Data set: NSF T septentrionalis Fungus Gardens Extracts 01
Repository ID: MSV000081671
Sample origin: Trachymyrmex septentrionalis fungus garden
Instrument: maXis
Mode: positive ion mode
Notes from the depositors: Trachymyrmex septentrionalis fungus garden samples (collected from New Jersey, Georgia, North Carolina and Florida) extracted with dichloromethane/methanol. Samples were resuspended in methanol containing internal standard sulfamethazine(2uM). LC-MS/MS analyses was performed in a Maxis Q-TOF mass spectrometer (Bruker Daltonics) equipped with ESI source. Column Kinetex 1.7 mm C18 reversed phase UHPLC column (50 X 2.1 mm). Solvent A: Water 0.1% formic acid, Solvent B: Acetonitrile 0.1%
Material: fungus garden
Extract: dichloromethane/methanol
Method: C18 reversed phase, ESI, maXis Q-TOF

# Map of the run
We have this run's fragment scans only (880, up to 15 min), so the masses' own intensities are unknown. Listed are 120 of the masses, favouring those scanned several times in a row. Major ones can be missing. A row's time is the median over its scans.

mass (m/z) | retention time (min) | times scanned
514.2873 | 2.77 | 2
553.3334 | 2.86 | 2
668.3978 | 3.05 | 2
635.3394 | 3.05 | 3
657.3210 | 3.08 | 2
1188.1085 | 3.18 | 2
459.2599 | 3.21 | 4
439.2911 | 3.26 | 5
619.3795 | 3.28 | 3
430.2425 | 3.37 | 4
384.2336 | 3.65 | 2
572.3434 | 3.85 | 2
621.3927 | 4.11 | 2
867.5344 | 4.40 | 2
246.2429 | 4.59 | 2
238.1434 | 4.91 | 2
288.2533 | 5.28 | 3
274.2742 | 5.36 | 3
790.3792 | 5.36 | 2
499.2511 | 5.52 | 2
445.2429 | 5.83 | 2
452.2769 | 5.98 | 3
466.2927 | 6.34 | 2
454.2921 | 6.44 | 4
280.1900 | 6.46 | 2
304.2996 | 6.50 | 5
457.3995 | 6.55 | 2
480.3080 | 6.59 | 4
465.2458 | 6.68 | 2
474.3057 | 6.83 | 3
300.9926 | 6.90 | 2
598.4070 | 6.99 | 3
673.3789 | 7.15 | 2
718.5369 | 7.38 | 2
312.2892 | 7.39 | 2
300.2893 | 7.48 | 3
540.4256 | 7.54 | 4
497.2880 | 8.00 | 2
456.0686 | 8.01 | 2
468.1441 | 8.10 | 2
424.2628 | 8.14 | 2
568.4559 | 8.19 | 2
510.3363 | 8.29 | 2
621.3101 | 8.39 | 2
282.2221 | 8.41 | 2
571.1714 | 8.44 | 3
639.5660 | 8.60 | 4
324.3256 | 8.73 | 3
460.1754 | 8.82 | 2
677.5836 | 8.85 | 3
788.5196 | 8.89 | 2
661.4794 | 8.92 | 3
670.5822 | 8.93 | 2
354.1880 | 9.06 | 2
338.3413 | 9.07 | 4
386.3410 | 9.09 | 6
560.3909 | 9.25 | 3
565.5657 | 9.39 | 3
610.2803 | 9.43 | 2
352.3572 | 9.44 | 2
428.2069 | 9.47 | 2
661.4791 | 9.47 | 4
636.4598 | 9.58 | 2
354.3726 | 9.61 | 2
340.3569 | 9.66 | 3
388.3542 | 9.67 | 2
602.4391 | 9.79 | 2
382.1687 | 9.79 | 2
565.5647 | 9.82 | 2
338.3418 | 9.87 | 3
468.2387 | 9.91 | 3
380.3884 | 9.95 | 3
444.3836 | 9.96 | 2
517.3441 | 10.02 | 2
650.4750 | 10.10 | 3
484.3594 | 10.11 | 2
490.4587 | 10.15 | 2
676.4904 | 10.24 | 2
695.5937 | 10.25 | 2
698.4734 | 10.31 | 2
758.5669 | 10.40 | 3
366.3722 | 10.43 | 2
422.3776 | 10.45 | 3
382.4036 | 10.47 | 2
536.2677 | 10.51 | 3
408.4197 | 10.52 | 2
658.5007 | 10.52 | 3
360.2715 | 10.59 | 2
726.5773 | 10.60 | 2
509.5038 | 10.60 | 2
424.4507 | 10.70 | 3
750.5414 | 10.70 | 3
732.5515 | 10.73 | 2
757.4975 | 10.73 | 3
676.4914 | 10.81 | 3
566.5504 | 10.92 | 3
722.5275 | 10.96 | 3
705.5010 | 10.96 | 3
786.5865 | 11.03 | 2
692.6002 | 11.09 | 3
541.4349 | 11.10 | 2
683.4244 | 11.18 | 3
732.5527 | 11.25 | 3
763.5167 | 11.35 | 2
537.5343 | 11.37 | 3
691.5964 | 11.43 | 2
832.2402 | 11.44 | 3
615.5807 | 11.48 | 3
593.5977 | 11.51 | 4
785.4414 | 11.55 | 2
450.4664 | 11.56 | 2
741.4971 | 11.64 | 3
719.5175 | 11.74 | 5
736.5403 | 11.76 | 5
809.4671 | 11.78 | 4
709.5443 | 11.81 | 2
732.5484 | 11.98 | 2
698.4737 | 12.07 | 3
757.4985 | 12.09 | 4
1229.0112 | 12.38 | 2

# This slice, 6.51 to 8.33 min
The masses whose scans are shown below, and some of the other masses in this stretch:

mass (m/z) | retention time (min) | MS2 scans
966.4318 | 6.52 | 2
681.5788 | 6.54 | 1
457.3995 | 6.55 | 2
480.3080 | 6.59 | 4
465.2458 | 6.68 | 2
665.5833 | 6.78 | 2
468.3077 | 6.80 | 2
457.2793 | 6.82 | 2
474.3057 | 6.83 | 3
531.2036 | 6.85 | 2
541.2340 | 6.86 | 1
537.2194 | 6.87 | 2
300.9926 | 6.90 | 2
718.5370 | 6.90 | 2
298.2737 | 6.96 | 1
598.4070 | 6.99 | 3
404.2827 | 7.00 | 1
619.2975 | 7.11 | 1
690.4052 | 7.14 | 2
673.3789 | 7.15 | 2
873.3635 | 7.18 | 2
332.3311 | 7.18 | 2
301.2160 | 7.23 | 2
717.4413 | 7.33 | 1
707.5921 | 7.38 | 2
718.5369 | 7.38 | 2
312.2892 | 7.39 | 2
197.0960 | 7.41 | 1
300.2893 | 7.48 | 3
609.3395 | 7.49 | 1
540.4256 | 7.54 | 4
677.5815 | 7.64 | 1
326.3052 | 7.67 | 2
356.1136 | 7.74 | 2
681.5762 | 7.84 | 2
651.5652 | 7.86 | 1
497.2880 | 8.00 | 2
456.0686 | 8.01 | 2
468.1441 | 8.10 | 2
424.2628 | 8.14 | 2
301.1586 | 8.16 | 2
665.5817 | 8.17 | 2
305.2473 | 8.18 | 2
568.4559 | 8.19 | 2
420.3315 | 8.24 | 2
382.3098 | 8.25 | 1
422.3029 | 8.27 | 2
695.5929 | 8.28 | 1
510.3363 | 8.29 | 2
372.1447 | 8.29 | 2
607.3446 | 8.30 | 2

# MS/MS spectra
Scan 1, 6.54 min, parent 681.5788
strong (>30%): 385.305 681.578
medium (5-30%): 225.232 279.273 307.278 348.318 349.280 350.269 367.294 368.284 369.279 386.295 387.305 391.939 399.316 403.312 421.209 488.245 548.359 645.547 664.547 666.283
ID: Likely formula C40H76N2O6 ([M+H]+, ion C40H77N2O6+). (p = 0.81). Likely class: Carboxylic acids and derivatives. A better scan would help confirm this.
Fragment ions:
  225.232 = C14H29N2+
  350.269 = C21H36NO3+
  367.294 = C21H39N2O3+
  369.279 = C25H37O2+
  385.305 = C21H41N2O4+
  681.578 = precursor

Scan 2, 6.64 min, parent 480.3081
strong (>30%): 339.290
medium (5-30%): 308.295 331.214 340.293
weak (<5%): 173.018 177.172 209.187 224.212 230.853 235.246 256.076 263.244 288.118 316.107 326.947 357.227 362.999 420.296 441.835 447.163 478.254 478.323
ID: Level 3: LPE 18:1 | C23H46NO7P | [M+H]+.
Fragment ions:
  308.295 = C20H38NO+
  339.290 = C21H39O3+

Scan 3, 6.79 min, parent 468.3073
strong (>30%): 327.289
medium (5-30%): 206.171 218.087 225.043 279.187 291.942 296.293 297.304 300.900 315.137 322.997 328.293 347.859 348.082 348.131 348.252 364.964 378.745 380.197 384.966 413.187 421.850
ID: LPE 17:0, C22H46NO7P, [M+H]+; lysophosphatidylethanolamine by its class-specific fragments. Branching and the place of the chain on the backbone are not determined.
Fragment ions:
  327.289 = C20H39O3+
  348.252 = C21H34NO3+

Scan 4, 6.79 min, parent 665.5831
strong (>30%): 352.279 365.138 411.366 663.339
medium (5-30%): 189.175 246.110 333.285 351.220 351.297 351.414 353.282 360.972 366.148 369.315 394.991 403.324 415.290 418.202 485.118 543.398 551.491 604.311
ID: Ion formula probably C40H77N2O5+. A better scan would help confirm this. Much of the strong signal is not assigned to this ion.

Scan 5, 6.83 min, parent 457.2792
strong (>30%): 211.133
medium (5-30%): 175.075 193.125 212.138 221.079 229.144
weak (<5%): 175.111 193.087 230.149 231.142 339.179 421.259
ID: The ion is C24H41O8+. (p = 0.97).
Fragment ions:
  175.075 = C11H11O2+
  193.087 = C11H13O3+
  211.133 = C12H19O3+
  229.144 = C12H21O4+

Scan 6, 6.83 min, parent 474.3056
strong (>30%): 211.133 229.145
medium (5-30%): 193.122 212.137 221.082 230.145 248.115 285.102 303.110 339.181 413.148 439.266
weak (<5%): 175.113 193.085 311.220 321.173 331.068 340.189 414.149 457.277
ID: Likely formula C24H40O8 ([M+NH4]+, ion C24H44NO8+). (p = 0.98).
Fragment ions:
  193.122 = C12H17O2+
  211.133 = C12H19O3+
  311.220 = C18H31O4+
  457.277 = C24H41O8+

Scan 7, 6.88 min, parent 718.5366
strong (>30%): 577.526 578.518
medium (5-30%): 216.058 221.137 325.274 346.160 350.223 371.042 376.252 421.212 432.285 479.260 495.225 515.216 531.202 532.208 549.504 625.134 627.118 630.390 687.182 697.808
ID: Ion formula probably C39H77NO8P+.

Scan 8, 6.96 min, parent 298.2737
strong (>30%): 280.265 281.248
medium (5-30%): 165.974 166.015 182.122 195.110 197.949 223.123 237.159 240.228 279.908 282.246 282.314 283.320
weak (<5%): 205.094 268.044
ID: The ion is C18H36NO2+.

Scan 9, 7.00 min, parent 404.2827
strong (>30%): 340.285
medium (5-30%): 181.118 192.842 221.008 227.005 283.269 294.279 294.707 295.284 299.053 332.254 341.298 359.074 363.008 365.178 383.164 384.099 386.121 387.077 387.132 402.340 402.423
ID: Ion formula probably C21H42NO4S+.

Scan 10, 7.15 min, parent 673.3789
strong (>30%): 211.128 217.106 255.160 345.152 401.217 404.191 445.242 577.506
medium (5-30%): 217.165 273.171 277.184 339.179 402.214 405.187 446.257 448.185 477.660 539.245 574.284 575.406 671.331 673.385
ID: The ion is C34H57O13+. Another ion of the same compound would help confirm this.

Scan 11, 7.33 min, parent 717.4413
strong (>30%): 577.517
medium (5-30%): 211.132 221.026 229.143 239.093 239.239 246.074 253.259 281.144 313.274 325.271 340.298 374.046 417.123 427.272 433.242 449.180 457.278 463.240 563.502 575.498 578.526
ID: Ion formula probably C37H65O13+. A better scan would help confirm this. Much of the strong signal is not assigned to this ion.

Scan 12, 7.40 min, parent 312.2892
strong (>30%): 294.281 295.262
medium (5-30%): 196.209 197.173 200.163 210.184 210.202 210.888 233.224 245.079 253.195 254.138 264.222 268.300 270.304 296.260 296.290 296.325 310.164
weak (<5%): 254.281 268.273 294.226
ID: Ion formula probably C19H38NO2+. A better scan would help confirm this.

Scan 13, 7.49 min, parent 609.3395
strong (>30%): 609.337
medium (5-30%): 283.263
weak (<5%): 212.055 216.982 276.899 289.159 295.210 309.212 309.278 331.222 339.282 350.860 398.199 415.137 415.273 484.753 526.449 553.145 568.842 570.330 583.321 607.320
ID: Ion formula probably C34H50NaO8+. Another ion of the same compound would help confirm this.

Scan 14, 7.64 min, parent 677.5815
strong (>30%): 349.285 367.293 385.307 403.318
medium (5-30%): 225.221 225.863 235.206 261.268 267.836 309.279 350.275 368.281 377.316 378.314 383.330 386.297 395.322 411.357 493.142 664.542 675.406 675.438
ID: Likely formula C41H76N2O5 ([M+H]+, ion C41H77N2O5+). A better scan would help confirm this. (p = 0.71).
Candidates for C41H76N2O5 [M+H]+, with the chance of each:
  CCCCCC=CCC=CCCCCCCCCCC(=O)OC(CCCCCCCC)CCCCCCC(=O)NC(CCCN)C(=O)O: 0.15
  other: 0.85
Fragment ions:
  225.221 = C15H29O+
  235.206 = C16H27O+
  309.279 = C20H37O2+
  349.285 = C21H37N2O2+
  368.281 = C21H38NO4+
  377.316 = C23H41N2O2+
  378.314 = C24H42O3+•
  385.307 = C21H41N2O4+
  411.357 = C24H47N2O3+

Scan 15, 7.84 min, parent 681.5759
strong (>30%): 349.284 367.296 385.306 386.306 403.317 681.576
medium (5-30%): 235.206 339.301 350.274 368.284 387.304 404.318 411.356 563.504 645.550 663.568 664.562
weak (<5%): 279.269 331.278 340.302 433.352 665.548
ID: [M+H]+ of C40H76N2O6; a weak lead is CCCCCCCCCCCCCC(CC(=O)NC(CCCN)C(=O)O)OC(=O)C(O)CCCCCCCCC1CC1CCCCCC or something close to it. (p = 0.50). Likely class: Carboxylic acids and derivatives.
Fragment ions:
  235.206 = C16H27O+
  279.269 = C19H35O+
  339.301 = C20H39N2O2+
  349.284 = C21H37N2O2+
  367.296 = C21H39N2O3+
  368.284 = C24H36N2O+•
  385.306 = C21H41N2O4+
  403.317 = C21H43N2O5+
  411.356 = C24H47N2O3+
  433.352 = C24H49O6+
  563.504 = C36H67O4+
  663.568 = C40H75N2O5+
  665.548 = C39H73N2O6+
  681.576 = precursor

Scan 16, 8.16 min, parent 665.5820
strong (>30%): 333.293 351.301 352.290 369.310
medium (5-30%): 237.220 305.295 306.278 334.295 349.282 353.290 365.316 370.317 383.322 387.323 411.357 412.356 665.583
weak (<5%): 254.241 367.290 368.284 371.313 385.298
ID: Likely formula C40H76N2O5 ([M+H]+, ion C40H77N2O5+). (p = 0.96). Likely class: Carboxylic acids and derivatives.
Candidates for C40H76N2O5 [M+H]+, with the chance of each:
  CCCCCCCCCCCCCC(CC(=O)NC(CCCN)C(=O)O)OC(=O)CCCCCCCCCC1CC1CCCCCC: 0.21
  CCCCCCCCCC=CCCCCCCCC(=O)OC(CCCCCCCC)CCCCCCC(=O)NC(CCCN)C(=O)O: 0.18
  other: 0.61
Fragment ions:
  305.295 = C20H37N2+
  306.278 = C20H36NO+
  351.301 = C21H39N2O2+
  365.316 = C22H41N2O2+
  369.310 = C21H41N2O3+
  411.357 = C24H47N2O3+
  665.583 = precursor

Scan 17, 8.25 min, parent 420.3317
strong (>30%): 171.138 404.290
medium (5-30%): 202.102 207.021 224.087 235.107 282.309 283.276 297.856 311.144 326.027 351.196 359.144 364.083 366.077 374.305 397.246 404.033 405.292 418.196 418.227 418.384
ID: Ion formula probably C22H46NO6+. A better scan would help confirm this. Much of the strong signal is not assigned to this ion.

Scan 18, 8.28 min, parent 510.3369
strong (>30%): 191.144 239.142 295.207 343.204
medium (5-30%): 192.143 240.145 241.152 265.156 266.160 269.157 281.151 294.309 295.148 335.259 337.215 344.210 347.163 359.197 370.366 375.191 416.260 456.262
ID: Ion formula probably C35H44NO2+. A better scan would help confirm this.

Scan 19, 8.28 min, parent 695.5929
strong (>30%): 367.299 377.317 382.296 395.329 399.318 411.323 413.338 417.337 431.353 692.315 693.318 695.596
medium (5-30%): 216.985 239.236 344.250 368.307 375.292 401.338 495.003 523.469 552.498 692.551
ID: Ion formula probably C46H79O4+. A better scan would help confirm this.

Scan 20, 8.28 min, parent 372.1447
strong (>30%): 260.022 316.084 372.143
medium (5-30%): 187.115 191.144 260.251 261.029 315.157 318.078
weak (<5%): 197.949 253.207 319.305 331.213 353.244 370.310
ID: Likely formula C21H25NOS2 ([M+H]+, ion C21H26NOS2+). A better scan would help confirm this. (p = 0.87).
Candidates for C21H25NOS2 [M+H]+, with the chance of each:
  CC(C)(C)c1cc(Sc2nc3ccccc3s2)cc(C(C)(C)C)c1O (in silico): 0.15
  CC(C)(C)c1cc(Sc2nc3ccccc3s2)c(O)c(C(C)(C)C)c1 (in silico): 0.03
  other: 0.82
Fragment ions:
  187.115 = C10H19OS+
  316.084 = C17H18NOS2+
  372.143 = precursor

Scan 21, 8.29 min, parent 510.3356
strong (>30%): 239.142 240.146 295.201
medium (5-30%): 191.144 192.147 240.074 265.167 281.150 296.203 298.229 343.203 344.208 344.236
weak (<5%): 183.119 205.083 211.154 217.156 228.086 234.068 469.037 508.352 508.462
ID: Ion formula probably C35H44NO2+. A better scan would help confirm this.

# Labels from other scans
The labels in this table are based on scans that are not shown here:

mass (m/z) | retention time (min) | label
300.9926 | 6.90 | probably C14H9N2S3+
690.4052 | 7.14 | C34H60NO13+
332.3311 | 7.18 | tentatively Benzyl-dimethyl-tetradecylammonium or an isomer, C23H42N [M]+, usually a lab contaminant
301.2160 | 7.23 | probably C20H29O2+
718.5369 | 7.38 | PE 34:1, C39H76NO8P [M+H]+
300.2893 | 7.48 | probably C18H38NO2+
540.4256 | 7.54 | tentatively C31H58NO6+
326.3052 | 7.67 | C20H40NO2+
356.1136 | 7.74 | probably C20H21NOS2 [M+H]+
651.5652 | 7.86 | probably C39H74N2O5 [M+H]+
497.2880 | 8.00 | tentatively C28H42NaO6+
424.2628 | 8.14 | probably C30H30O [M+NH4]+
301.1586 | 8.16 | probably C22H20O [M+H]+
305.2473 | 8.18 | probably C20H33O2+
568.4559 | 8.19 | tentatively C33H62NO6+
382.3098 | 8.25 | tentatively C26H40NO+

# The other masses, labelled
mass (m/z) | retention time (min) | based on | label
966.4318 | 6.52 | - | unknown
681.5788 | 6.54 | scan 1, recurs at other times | probably C40H76N2O6 [M+H]+ (perhaps background, or a peak's tail)
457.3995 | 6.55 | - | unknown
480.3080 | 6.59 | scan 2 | LPE 18:1, C23H46NO7P [M+H]+
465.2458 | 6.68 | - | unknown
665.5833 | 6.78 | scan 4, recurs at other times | tentatively C40H77N2O5+ (the spectrum may be mixed) (perhaps background, or a peak's tail)
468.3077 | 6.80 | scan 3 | LPE 17:0, C22H46NO7P [M+H]+
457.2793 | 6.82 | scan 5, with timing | probably [M+H]+ of the molecule that gives 474.3057 (C24H40O8)
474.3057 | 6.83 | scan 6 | probably C24H40O8 [M+NH4]+
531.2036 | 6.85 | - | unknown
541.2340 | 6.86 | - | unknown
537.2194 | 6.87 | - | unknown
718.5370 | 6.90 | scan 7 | tentatively C39H77NO8P+
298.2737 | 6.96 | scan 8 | probably C18H36NO2+
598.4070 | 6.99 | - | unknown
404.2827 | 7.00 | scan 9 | tentatively C21H42NO4S+
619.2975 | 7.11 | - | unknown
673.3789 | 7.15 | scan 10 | probably C34H57O13+
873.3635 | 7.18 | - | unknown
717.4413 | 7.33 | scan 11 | tentatively C37H65O13+ (the spectrum may be mixed)
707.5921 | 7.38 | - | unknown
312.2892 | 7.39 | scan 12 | tentatively C19H38NO2+
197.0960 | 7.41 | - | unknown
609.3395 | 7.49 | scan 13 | tentatively C34H50NaO8+
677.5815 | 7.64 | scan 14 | probably C41H76N2O5 [M+H]+
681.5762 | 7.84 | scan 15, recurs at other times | tentatively CCCCCCCCCCCCCC(CC(=O)NC(CCCN)C(=O)O)OC(=O)C(O)CCCCCCCCC1CC1CCCCCC or an isomer, C40H76N2O6 [M+H]+ (perhaps background, or a peak's tail)
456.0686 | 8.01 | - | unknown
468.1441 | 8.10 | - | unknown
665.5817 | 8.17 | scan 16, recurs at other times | probably C40H76N2O5 [M+H]+ (perhaps background, or a peak's tail)
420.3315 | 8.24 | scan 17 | tentatively C22H46NO6+ (the spectrum may be mixed)
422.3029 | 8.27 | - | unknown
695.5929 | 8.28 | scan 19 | tentatively C46H79O4+
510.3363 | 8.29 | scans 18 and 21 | tentatively C35H44NO2+
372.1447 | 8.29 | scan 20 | probably C21H25NOS2 [M+H]+
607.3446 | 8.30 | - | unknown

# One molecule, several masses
- At 6.83 min, 2 masses probably come from one molecule, C24H40O8: 474.3057 [M+NH4]+ and 457.2793 [M+H]+.